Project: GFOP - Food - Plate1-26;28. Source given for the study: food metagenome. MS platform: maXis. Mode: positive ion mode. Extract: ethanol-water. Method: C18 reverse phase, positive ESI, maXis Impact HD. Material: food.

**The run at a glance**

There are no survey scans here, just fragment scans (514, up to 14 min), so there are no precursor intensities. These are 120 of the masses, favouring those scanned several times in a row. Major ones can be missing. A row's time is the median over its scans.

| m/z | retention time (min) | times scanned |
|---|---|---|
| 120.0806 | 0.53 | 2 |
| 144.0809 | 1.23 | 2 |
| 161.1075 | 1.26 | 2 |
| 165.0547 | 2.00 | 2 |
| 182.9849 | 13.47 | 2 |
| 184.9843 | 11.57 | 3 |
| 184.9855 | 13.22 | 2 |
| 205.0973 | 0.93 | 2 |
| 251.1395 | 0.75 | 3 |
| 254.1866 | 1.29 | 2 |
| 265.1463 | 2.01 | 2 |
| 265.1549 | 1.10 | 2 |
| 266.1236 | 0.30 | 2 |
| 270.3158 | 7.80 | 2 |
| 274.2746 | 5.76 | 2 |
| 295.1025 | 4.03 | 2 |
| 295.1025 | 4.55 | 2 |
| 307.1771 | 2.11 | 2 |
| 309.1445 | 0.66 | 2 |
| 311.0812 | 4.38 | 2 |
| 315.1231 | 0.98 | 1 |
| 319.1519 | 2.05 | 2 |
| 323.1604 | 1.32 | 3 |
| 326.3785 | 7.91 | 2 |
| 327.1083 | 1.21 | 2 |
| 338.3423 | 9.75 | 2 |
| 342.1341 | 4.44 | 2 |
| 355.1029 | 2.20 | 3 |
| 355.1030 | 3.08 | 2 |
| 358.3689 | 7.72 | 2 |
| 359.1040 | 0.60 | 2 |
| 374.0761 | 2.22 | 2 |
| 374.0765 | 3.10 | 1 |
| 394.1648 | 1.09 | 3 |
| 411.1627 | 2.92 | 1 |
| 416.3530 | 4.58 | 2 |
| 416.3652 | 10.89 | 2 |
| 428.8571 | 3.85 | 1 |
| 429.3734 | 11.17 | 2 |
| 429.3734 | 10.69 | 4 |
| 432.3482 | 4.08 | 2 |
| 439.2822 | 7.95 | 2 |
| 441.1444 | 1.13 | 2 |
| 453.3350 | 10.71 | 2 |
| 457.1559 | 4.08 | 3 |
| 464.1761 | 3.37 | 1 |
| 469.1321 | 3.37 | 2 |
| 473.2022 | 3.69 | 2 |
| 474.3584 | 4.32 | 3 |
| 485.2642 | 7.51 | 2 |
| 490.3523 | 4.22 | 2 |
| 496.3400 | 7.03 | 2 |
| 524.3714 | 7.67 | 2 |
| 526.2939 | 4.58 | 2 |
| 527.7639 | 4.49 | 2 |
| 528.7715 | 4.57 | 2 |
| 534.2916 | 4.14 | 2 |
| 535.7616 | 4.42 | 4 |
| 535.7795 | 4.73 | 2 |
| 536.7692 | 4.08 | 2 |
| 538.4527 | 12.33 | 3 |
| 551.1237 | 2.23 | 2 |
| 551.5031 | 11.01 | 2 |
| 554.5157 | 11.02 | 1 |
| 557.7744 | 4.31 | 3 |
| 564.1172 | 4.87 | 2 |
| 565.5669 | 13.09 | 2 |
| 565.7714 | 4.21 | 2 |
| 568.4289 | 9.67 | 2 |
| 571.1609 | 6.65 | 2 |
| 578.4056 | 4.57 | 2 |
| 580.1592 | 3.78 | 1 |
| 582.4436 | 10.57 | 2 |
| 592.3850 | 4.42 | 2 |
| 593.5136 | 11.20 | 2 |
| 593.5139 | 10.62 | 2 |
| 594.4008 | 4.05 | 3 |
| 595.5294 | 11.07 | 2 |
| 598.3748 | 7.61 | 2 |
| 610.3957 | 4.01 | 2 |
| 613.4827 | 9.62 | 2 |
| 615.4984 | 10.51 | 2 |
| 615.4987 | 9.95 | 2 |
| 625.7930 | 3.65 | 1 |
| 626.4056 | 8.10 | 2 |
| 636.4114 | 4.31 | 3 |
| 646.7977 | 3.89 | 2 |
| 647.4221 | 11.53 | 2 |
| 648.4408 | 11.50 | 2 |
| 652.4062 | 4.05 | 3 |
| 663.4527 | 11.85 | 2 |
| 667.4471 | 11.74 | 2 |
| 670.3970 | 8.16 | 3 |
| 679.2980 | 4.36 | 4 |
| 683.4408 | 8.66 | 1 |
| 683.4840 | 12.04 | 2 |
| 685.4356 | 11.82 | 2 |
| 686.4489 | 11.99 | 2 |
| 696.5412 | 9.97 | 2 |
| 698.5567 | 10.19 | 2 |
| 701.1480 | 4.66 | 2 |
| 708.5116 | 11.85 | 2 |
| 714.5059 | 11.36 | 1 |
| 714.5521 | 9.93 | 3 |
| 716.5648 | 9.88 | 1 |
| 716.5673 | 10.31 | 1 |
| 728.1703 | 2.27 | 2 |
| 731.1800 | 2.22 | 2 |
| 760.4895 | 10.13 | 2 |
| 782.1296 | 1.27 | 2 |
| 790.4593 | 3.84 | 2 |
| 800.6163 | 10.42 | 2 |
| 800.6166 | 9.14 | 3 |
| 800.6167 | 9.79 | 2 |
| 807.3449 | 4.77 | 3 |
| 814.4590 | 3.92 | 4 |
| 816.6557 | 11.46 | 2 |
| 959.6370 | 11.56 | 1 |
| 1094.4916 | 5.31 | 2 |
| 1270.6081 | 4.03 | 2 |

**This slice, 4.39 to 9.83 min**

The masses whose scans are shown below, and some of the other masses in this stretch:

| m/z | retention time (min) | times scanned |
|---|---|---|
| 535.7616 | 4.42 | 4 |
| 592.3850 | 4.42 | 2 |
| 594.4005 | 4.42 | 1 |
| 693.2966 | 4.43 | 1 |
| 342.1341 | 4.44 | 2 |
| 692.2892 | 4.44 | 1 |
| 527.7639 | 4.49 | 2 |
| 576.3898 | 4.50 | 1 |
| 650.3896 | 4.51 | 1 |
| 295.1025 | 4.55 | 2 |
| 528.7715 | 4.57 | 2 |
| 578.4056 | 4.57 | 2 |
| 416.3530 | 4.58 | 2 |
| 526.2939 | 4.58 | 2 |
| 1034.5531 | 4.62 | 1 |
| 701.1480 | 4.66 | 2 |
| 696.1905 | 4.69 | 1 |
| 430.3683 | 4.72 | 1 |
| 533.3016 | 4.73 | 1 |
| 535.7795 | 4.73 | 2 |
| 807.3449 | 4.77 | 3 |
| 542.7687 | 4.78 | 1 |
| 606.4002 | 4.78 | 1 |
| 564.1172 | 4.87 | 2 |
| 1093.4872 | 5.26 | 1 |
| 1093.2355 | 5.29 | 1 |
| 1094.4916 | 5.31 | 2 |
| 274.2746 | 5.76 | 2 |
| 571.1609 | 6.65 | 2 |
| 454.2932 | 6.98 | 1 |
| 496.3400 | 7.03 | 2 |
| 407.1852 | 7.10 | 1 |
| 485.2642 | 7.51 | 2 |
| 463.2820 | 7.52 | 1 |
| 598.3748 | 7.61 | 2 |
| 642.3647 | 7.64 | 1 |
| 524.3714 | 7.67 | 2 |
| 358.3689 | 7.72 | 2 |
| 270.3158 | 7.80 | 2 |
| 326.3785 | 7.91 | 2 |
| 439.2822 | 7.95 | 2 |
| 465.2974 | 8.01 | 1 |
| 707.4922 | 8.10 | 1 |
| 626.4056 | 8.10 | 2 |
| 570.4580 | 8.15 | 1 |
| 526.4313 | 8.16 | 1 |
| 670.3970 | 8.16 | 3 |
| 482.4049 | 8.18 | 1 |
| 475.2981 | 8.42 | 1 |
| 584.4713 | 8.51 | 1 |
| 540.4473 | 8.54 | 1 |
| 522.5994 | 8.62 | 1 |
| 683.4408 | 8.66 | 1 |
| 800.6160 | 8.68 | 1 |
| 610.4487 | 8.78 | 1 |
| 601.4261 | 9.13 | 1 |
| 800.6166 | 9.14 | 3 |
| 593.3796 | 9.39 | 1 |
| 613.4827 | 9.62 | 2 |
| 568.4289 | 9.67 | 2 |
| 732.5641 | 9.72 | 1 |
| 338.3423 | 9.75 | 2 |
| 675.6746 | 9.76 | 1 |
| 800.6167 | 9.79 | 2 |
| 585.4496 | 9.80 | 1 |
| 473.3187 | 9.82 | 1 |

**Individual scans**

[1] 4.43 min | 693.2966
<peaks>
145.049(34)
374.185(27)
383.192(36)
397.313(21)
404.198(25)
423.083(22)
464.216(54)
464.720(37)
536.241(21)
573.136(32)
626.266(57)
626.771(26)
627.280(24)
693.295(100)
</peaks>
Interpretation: No annotation.

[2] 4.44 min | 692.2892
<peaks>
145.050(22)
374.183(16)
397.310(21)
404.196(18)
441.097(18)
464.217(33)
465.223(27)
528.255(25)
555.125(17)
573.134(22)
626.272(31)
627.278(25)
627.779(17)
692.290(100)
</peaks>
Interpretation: Fragments with one fitting formula: 145.050 C6H9O4+.

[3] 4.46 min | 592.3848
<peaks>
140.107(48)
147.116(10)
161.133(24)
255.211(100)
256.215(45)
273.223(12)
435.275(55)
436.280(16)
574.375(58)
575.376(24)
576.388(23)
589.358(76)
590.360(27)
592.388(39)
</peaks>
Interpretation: C33H54NO8+; most likely C33H53NO8 as [M+H]+. No structure assigned. Likely class: Steroids and steroid derivatives.
Candidates for C33H53NO8 [M+H]+, with the chance of each:
CC1CNC2(OC3CC4C5CCC6CC(OC7OC(CO)C(O)C(O)C7O)CCC6(C)C5CCC4(C)C3C2C)C(=O)C1 (in silico) 0.11
CC1CN=C(C(C)C2CCC3C4CC(O)C5CC(OC6OC(CO)C(O)C(O)C6O)CCC5(C)C4CCC23C)CC1=O (in silico) 0.04
something else 0.85
Peak formulas, by exact mass:
140.107 = C8H14NO+
161.133 = C12H17+
255.211 = C19H27+
435.275 = C25H39O6+
574.375 = C33H52NO7+ loss of H2O
592.388 = precursor

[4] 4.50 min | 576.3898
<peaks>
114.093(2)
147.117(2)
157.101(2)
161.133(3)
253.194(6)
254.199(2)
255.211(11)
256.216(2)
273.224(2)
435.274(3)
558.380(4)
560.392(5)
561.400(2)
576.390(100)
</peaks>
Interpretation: [M+H]+ of C33H53NO7; a weak lead is 3beta-{O-glucopyranosyloxy}-22alphaN-spirosol-5-ene, CC1CCC2(NC1)OC1CC3C4CC=C5CC(OC6OC(CO)C(O)C(O)C6O)CCC5(C)C4CCC3(C)C1C2C or something close to it. Likely class: Steroids and steroid derivatives.
Peak formulas, by exact mass:
147.117 = C11H15+
157.101 = C12H13+
161.133 = C12H17+
253.194 = C19H25+
255.211 = C19H27+
435.274 = C25H39O6+
558.380 = C33H52NO6+ loss of H2O
576.390 = precursor

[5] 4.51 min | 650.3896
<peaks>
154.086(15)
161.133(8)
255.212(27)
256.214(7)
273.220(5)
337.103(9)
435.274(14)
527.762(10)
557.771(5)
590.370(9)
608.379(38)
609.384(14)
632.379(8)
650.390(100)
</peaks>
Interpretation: Best ion formula, uncertain: C35H56NO10+.
Peak formulas, by exact mass:
154.086 = C8H12NO2+
161.133 = C12H17+
273.220 = C19H29O+
435.274 = C25H39O6+
590.370 = C33H52NO8+ loss of C2H4O2
608.379 = C33H54NO9+ loss of C2H2O
632.379 = C35H54NO9+ loss of H2O
650.390 = precursor

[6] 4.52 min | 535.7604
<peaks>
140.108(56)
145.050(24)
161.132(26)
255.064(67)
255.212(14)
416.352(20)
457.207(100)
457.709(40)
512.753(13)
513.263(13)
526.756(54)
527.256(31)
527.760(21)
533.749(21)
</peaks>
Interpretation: Fragments with one fitting formula: 161.132 C12H17+, 145.050 C6H9O4+, 140.108 C8H14NO+.

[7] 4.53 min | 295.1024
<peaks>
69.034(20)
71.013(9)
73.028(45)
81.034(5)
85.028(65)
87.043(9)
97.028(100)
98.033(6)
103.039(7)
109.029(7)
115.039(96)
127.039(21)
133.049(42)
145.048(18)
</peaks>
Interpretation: Composition C11H19O9+; not identified further.
Peak formulas, by exact mass:
69.034 = C4H5O+
71.013 = C3H3O2+
73.028 = C3H5O2+
81.034 = C5H5O+
85.028 = C4H5O2+
87.043 = C4H7O2+
97.028 = C5H5O2+
103.039 = C4H7O3+
109.029 = C6H5O2+
115.039 = C5H7O3+
127.039 = C6H7O3+
133.049 = C5H9O4+

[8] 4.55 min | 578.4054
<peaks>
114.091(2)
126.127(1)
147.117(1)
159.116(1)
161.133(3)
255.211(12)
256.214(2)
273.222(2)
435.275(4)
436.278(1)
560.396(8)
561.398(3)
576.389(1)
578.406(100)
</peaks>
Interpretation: Composition C33H56NO7+; not identified further. Likely class: Steroids and steroid derivatives.
Peak formulas, by exact mass:
114.091 = C6H12NO+
126.127 = C8H16N+
147.117 = C11H15+
159.116 = C12H15+
161.133 = C12H17+
255.211 = C19H27+
435.275 = C25H39O6+
560.396 = C33H54NO6+ loss of H2O
578.406 = precursor

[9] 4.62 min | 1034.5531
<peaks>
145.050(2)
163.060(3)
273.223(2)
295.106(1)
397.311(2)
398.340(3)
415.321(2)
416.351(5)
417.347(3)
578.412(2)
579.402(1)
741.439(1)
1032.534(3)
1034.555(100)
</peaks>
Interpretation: [M+H]+ of C50H83NO21: Tomatine, CC1CCC2(NC1)OC1CC3C4CCC5CC(OC6OC(CO)C(OC7OC(CO)C(O)C(OC8OCC(O)C(O)C8O)C7OC7OC(CO)C(O)C(O)C7O)C(O)C6O)CCC5(C)C4CCC3(C)C1C2C, or an isomer much like it. Likely class: Steroids and steroid derivatives.
Candidates for C50H83NO21 [M+H]+, with the chance of each:
Tomatine, CC1CCC2(NC1)OC1CC3C4CCC5CC(OC6OC(CO)C(OC7OC(CO)C(O)C(OC8OCC(O)C(O)C8O)C7OC7OC(CO)C(O)C(O)C7O)C(O)C6O)CCC5(C)C4CCC3(C)C1C2C 0.40
CC1CCC2(NC1)OC1CC3C4CCC5CC(OC6OC(CO)C(OC7OC(CO)C(OC8OCC(O)C(O)C8O)C(O)C7OC7OC(CO)C(O)C(O)C7O)C(O)C6O)CCC5(C)C4CCC3(C)C1C2C 0.19
something else 0.41
Peak formulas, by exact mass:
145.050 = C6H9O4+
163.060 = C6H11O5+
397.311 = C27H41O2+
398.340 = C27H44NO+
415.321 = C27H43O3+
416.351 = C27H46NO2+
579.402 = C37H55O5+
741.439 = C39H65O13+
1034.555 = precursor

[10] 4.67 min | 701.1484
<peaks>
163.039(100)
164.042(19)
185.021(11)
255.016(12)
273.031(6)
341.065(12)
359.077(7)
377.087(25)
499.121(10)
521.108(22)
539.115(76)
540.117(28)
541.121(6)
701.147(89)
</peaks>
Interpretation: Tentatively 3,4,5-tricaffeoylquinic acid, O=C(C=Cc1ccc(O)c(O)c1)OC1CC(O)(C(=O)O)CC(OC(=O)C=Cc2ccc(O)c(O)c2)C1OC(=O)C=Cc1ccc(O)c(O)c1 (C34H30O15, [M+Na]+). Likely class: Organooxygen compounds.
Candidates for C34H30O15 [M+Na]+, with the chance of each:
3,4,5-tricaffeoylquinic acid, O=C(C=Cc1ccc(O)c(O)c1)OC1CC(O)(C(=O)O)CC(OC(=O)C=Cc2ccc(O)c(O)c2)C1OC(=O)C=Cc1ccc(O)c(O)c1 0.52
1,3,5-Tricaffeoylquinic acid, O=C(C=Cc1ccc(O)c(O)c1)OC1CC(OC(=O)C=Cc2ccc(O)c(O)c2)(C(=O)O)CC(OC(=O)C=Cc2ccc(O)c(O)c2)C1O 0.11
O=C(C=Cc1ccc(O)c(O)c1)OC1CC(OC(=O)C=Cc2ccc(O)c(O)c2)(C(=O)O)CC(O)C1OC(=O)C=Cc1ccc(O)c(O)c1 0.05
O=C(C=Cc1ccc(O)c(O)c1)OC1CCC(O)(C(=O)O)C(OC(=O)C=Cc2ccc(O)c(O)c2)C1OC(=O)C=Cc1ccc(O)c(O)c1 0.05
something else 0.27
Peak formulas, by exact mass:
163.039 = C9H7O3+
185.021 = C9H6NaO3+
341.065 = C18H13O7+
359.077 = C18H15O8+
377.087 = C18H17O9+
499.121 = C23H24NaO11+
521.108 = C27H21O11+
539.115 = C25H24NaO12+
701.147 = precursor

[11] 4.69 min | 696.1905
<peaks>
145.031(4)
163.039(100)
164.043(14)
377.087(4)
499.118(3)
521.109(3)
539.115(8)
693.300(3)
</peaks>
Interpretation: Appears at about the same time as scan 10, and together they fit one molecule, C34H30O15, as [M+Na]+ there and [M+NH4]+ here. Likely 3,4,5-tricaffeoylquinic acid, O=C(C=Cc1ccc(O)c(O)c1)OC1CC(O)(C(=O)O)CC(OC(=O)C=Cc2ccc(O)c(O)c2)C1OC(=O)C=Cc1ccc(O)c(O)c1 or a close isomer (C34H30O15, [M+NH4]+). Likely class: Organooxygen compounds.
Candidates for C34H30O15 [M+NH4]+, with the chance of each:
3,4,5-tricaffeoylquinic acid, O=C(C=Cc1ccc(O)c(O)c1)OC1CC(O)(C(=O)O)CC(OC(=O)C=Cc2ccc(O)c(O)c2)C1OC(=O)C=Cc1ccc(O)c(O)c1 0.24
1,3,5-Tricaffeoylquinic acid, O=C(C=Cc1ccc(O)c(O)c1)OC1CC(OC(=O)C=Cc2ccc(O)c(O)c2)(C(=O)O)CC(OC(=O)C=Cc2ccc(O)c(O)c2)C1O 0.14
O=C(C=Cc1ccc(O)c(O)c1)OC1CCC(O)(C(=O)O)C(OC(=O)C=Cc2ccc(O)c(O)c2)C1OC(=O)C=Cc1ccc(O)c(O)c1 0.12
O=C(C=Cc1ccc(O)c(O)c1)OC1CC(O)(C(=O)O)CC(OC(=O)C=Cc2ccc(O)c(O)c2)C1C(=O)OC=Cc1ccc(O)c(O)c1 0.10
O=C(C=Cc1ccc(O)c(O)c1)OC1CC(OC(=O)C=Cc2ccc(O)c(O)c2)(C(=O)O)CC(O)C1OC(=O)C=Cc1ccc(O)c(O)c1 0.04
something else 0.36
Peak formulas, by exact mass:
163.039 = C9H7O3+
377.087 = C18H17O9+

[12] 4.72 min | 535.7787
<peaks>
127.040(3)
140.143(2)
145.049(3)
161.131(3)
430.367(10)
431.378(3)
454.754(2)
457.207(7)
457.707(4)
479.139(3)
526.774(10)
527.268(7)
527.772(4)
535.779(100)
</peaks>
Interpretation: Fragments with one fitting formula: 140.143 C9H18N+.

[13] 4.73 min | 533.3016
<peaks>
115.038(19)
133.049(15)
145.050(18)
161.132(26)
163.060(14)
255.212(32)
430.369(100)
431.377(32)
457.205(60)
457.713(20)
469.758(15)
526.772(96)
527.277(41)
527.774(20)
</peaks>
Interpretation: Fragments with one fitting formula: 161.132 C12H17+.

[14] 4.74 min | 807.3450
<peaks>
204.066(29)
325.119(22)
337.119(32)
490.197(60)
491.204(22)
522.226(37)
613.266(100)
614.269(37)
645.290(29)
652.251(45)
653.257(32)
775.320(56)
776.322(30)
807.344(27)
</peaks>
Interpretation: [M+H]+ of C41H50N4O13; a weak lead is C=CC1=C(C)C(Cc2[nH]c(C3c4[nH]c(Cc5[nH]c(C=O)c(C)c5CCOC5OC(CO)C(O)C(O)C5O)c(C)c4C(=O)C3C(=O)OC)c(CCC(=O)O)c2C)NC1=O or something close to it.
Peak formulas, by exact mass:
204.066 = C11H10NO3+
325.119 = C18H17N2O4+
490.197 = C27H28N3O6+
522.226 = C33H32NO5+
775.320 = C40H47N4O12+ loss of CH4O
807.344 = precursor

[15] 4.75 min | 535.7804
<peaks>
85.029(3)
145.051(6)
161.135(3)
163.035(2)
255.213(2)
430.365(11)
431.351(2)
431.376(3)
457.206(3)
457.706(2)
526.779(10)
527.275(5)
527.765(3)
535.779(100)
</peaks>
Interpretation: Fragments with one fitting formula: 145.051 C7H5N4+, 85.029 C4H5O2+.

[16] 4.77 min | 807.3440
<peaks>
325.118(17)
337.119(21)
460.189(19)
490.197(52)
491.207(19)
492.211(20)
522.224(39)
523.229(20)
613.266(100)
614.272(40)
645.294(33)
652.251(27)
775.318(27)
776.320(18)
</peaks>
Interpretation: C41H51N4O13+; most likely C41H50N4O13 as [M+H]+. No structure assigned.
Candidates for C41H50N4O13 [M+H]+, with the chance of each:
C=CC1=C(C)C(Cc2[nH]c(C3c4[nH]c(Cc5[nH]c(C=O)c(C)c5CCOC5OC(CO)C(O)C(O)C5O)c(C)c4C(=O)C3C(=O)OC)c(CCC(=O)O)c2C)NC1=O 0.50
something else 0.50
Peak formulas, by exact mass:
325.118 = C18H17N2O4+
490.197 = C27H28N3O6+
492.211 = C24H32N2O9+•
522.224 = C28H32N3O7+
523.229 = C25H35N2O10+
645.294 = C40H41N2O6+
652.251 = C33H38N3O11+
775.318 = C40H47N4O12+ loss of CH4O

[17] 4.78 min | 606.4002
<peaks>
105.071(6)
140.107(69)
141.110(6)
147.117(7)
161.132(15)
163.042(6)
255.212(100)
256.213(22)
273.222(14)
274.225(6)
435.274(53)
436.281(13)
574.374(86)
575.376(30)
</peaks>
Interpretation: C34H56NO8+; most likely C34H55NO8 as [M+H]+. No structure assigned. Likely class: Steroids and steroid derivatives.
Peak formulas, by exact mass:
105.071 = C8H9+
140.107 = C8H14NO+
147.117 = C11H15+
161.132 = C12H17+
255.212 = C19H27+
273.222 = C19H29O+
435.274 = C25H39O6+
436.281 = C25H40O6+•
574.374 = C33H52NO7+ loss of CH4O

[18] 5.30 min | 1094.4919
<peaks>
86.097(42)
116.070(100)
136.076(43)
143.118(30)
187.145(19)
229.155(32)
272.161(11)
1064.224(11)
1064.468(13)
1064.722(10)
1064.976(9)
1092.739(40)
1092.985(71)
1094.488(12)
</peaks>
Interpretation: Fragments with one fitting formula: 143.118 C7H15N2O+, 136.076 C8H10NO+, 116.070 C5H10NO2+, 86.097 C5H12N+. Often a marker: 136.076 (tyrosine immonium), 86.097 (leucine or isoleucine immonium); isomers are possible.

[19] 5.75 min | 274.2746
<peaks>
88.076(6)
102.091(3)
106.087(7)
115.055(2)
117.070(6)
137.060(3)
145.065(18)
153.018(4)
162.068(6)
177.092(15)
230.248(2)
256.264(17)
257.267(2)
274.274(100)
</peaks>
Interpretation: Composition C16H36NO2+; not identified further.

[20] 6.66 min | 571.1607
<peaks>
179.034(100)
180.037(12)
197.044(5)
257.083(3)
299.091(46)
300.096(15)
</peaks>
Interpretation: Best ion formula, uncertain: C32H27O10+.
Peak formulas, by exact mass:
179.034 = C9H7O4+
197.044 = C9H9O5+
299.091 = C17H15O5+

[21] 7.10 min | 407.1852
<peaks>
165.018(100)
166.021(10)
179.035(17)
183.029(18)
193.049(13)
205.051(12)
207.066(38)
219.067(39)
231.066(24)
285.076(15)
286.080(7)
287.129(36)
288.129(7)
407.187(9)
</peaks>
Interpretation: Composition C25H27O5+; not identified further.
Peak formulas, by exact mass:
165.018 = C8H5O4+
179.035 = C9H7O4+
183.029 = C8H7O5+
193.049 = C10H9O4+
285.076 = C16H13O5+
287.129 = C17H19O4+
407.187 = precursor

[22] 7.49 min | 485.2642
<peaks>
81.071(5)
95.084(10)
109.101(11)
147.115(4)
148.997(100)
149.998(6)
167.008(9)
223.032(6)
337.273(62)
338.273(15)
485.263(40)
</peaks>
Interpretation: [M+Na]+ of C23H43O7P; a weak lead is CCCCCC=CCC=CCCCCCCCC(=O)OCC(O)COP(=O)(O)OCC or something close to it.
Candidates for C23H43O7P [M+Na]+, with the chance of each:
CCCCCC=CCC=CCCCCCCCC(=O)OCC(O)COP(=O)(O)OCC 0.35
CCCCCC=CCC=CCCCCCCCC(=O)OCC(O)COP(=O)(OC)OC (in silico) 0.07
something else 0.58
Peak formulas, by exact mass:
109.101 = C8H13+
148.997 = C2H7NaO4P+
167.008 = C2H9NaO5P+
337.273 = C21H37O3+
485.263 = precursor

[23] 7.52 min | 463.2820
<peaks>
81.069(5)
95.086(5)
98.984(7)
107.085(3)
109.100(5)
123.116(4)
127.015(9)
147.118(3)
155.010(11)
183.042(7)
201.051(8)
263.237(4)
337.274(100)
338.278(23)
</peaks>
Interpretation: Comes out with scan 22, and the two masses fit one molecule, C23H43O7P, as [M+Na]+ there and [M+H]+ here. [M+H]+ of C23H43O7P; a weak lead is CCCCCC=CCC=CCCCCCCCC(=O)OCC(O)COP(=O)(O)OCC or something close to it. Likely class: Glycerophospholipids.
Candidates for C23H43O7P [M+H]+, with the chance of each:
CCCCCC=CCC=CCCCCCCCC(=O)OCC(O)COP(=O)(O)OCC 0.41
CCCCCC=CCC=CCCCCCCCC(=O)OC(CO)COP(=O)(O)OCC (in silico) 0.05
something else 0.54
Peak formulas, by exact mass:
95.086 = C7H11+
98.984 = H4O4P+
109.100 = C8H13+
127.015 = C2H8O4P+
155.010 = C3H8O5P+
183.042 = C5H12O5P+
263.237 = C18H31O+
337.274 = C21H37O3+

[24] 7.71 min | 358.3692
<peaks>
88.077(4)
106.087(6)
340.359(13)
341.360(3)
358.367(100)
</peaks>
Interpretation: Best ion formula, uncertain: C22H48NO2+. This scan alone may not settle the call.

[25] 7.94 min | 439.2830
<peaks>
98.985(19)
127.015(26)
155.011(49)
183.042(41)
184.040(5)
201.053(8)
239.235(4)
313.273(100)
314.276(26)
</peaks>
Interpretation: [M+H]+ of C21H43O7P; a weak lead is CCCCCCCCCCCCCCCC(=O)OCC(O)COP(=O)(O)OCC or something close to it. Likely class: Glycerophospholipids.
Peak formulas, by exact mass:
98.985 = H4O4P+
127.015 = C2H8O4P+
155.011 = C3H8O5P+
183.042 = C5H12O5P+
201.053 = C5H14O6P+
313.273 = C19H37O3+

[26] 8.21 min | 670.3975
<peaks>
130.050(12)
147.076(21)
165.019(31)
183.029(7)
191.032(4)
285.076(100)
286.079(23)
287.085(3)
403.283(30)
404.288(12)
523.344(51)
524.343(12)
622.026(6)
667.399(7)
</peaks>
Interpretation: Fragments with one fitting formula: 147.076 C5H11N2O3+, 130.050 C5H8NO3+.

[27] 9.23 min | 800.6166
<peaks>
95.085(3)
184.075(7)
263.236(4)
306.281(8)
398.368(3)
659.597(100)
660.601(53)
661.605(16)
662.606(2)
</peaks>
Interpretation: Composition C45H87NO8P+; not identified further. Likely class: Glycerophospholipids.
Peak formulas, by exact mass:
184.075 = C12H10NO+
263.236 = C18H31O+
659.597 = C43H79O4+

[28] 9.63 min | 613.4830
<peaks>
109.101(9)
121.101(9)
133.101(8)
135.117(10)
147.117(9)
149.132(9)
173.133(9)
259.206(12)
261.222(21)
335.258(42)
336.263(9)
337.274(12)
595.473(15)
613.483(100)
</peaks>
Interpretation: Composition C39H65O5+; not identified further. Likely class: Glycerolipids.
Peak formulas, by exact mass:
109.101 = C8H13+
121.101 = C9H13+
133.101 = C10H13+
135.117 = C10H15+
147.117 = C11H15+
149.132 = C11H17+
173.133 = C13H17+
259.206 = C18H27O+
261.222 = C18H29O+
335.258 = C21H35O3+
337.274 = C21H37O3+
595.473 = C39H63O4+ loss of H2O
613.483 = precursor

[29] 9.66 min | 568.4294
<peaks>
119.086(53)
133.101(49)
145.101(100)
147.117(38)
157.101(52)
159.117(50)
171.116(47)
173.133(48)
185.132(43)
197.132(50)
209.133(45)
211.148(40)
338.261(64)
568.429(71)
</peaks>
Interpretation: Fragments with one fitting formula: 173.133 C13H17+, 171.116 C13H15+, 159.117 C12H15+, 157.101 C12H13+, 147.117 C11H15+, 145.101 C11H13+, 133.101 C10H13+, 119.086 C9H11+.

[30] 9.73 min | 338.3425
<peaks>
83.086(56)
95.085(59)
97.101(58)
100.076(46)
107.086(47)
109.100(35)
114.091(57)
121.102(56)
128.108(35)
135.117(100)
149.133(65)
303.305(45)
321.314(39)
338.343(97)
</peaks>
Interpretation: C22H44NO+; most likely C22H43NO as [M+H]+. No structure assigned. Likely class: Fatty Acyls.
Peak formulas, by exact mass:
83.086 = C6H11+
95.085 = C7H11+
97.101 = C7H13+
100.076 = C5H10NO+
107.086 = C8H11+
109.100 = C8H13+
114.091 = C6H12NO+
121.102 = C9H13+
135.117 = C10H15+
149.133 = C11H17+
303.305 = C22H39+ loss of H2O + NH3
321.314 = C22H41O+ loss of NH3
338.343 = precursor

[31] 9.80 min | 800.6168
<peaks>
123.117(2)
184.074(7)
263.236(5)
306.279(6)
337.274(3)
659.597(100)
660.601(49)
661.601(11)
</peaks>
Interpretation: Composition C45H87NO8P+; not identified further. Likely class: Glycerophospholipids.
Peak formulas, by exact mass:
184.074 = C5H15NO4P+
263.236 = C18H31O+
306.279 = C20H36NO+
659.597 = C43H79O4+

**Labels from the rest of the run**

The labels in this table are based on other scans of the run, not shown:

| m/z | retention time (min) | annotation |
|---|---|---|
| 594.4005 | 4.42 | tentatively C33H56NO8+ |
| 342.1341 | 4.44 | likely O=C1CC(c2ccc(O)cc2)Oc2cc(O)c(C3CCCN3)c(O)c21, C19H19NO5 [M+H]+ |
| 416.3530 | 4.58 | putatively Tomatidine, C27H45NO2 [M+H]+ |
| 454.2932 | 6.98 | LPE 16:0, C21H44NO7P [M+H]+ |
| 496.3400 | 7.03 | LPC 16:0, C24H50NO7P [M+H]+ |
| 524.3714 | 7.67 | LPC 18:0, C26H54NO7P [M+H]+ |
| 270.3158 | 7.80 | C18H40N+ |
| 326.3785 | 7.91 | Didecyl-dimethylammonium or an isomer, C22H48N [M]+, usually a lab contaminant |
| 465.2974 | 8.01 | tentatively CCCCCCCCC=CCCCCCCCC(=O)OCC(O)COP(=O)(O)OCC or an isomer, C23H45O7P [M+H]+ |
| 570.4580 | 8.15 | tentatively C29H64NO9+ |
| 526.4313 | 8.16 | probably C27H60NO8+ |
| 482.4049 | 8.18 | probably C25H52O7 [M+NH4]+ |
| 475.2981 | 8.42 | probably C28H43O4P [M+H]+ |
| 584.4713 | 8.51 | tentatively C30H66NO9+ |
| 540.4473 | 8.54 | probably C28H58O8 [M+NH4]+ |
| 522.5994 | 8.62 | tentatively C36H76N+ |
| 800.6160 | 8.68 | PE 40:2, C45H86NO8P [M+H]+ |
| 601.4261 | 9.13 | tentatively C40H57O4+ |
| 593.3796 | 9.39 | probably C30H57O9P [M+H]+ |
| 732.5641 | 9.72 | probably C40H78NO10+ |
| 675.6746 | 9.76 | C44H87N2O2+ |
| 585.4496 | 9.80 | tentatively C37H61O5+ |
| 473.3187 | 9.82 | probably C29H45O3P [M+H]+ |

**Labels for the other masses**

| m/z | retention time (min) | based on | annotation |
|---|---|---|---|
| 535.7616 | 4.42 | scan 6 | no label |
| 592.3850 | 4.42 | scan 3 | probably C33H53NO8 [M+H]+ |
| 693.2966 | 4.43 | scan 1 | no label |
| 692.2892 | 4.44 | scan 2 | no label |
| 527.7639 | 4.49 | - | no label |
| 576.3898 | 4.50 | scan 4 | tentatively 3beta-{O-glucopyranosyloxy}-22alphaN-spirosol-5-ene or an isomer, C33H53NO7 [M+H]+ |
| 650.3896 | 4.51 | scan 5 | tentatively C35H56NO10+ |
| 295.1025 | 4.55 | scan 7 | C11H19O9+ |
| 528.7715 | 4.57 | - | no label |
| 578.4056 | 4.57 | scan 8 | C33H56NO7+ |
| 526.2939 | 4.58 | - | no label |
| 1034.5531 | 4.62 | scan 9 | Tomatine or an isomer, C50H83NO21 [M+H]+ |
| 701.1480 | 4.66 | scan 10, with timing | probably [M+Na]+ of the molecule that gives 696.1905 (likely 3,4,5-tricaffeoylquinic acid or an isomer) |
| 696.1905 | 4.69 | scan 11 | likely 3,4,5-tricaffeoylquinic acid or an isomer, C34H30O15 [M+NH4]+ |
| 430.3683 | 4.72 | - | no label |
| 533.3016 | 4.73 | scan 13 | no label |
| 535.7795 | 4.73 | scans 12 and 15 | no label |
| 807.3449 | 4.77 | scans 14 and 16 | tentatively C=CC1=C(C)C(Cc2[nH]c(C3c4[nH]c(Cc5[nH]c(C=O)c(C)c5CCOC5OC(CO)C(O)C(O)C5O)c(C)c4C(=O)C3C(=O)OC)c(CCC(=O)O)c2C)NC1=O or an isomer, C41H50N4O13 [M+H]+ |
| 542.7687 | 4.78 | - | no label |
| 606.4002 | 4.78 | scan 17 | probably C34H55NO8 [M+H]+ |
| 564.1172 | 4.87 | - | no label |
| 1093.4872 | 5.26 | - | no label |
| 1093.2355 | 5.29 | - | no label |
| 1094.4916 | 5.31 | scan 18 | no label |
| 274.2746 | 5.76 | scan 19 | probably C16H36NO2+ |
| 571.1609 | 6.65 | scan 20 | tentatively C32H27O10+ |
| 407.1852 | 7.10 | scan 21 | C25H27O5+ |
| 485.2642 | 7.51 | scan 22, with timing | probably [M+Na]+ of the molecule that gives 463.2820 (tentatively CCCCCC=CCC=CCCCCCCCC(=O)OCC(O)COP(=O)(O)OCC or an isomer) |
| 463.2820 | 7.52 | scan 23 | tentatively CCCCCC=CCC=CCCCCCCCC(=O)OCC(O)COP(=O)(O)OCC or an isomer, C23H43O7P [M+H]+ |
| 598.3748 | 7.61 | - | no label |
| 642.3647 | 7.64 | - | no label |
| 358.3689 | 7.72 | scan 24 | tentatively C22H48NO2+ |
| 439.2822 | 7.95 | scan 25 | tentatively CCCCCCCCCCCCCCCC(=O)OCC(O)COP(=O)(O)OCC or an isomer, C21H43O7P [M+H]+ |
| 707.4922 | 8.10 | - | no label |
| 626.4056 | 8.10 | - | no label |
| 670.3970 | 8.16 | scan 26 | no label |
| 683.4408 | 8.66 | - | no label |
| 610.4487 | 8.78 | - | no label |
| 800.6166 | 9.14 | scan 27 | C45H87NO8P+ |
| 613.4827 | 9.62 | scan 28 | C39H65O5+ |
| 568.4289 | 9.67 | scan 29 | no label |
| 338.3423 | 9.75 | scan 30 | probably C22H43NO [M+H]+ |
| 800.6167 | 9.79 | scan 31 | C45H87NO8P+ |

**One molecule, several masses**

- At 4.69 min, 2 masses probably come from one molecule, likely 3,4,5-tricaffeoylquinic acid or an isomer (C34H30O15): 696.1905 [M+NH4]+ and 701.1480 [M+Na]+.
- At 7.52 min, 2 masses probably come from one molecule, tentatively CCCCCC=CCC=CCCCCCCCC(=O)OCC(O)COP(=O)(O)OCC or an isomer (C23H43O7P): 463.2820 [M+H]+ and 485.2642 [M+Na]+.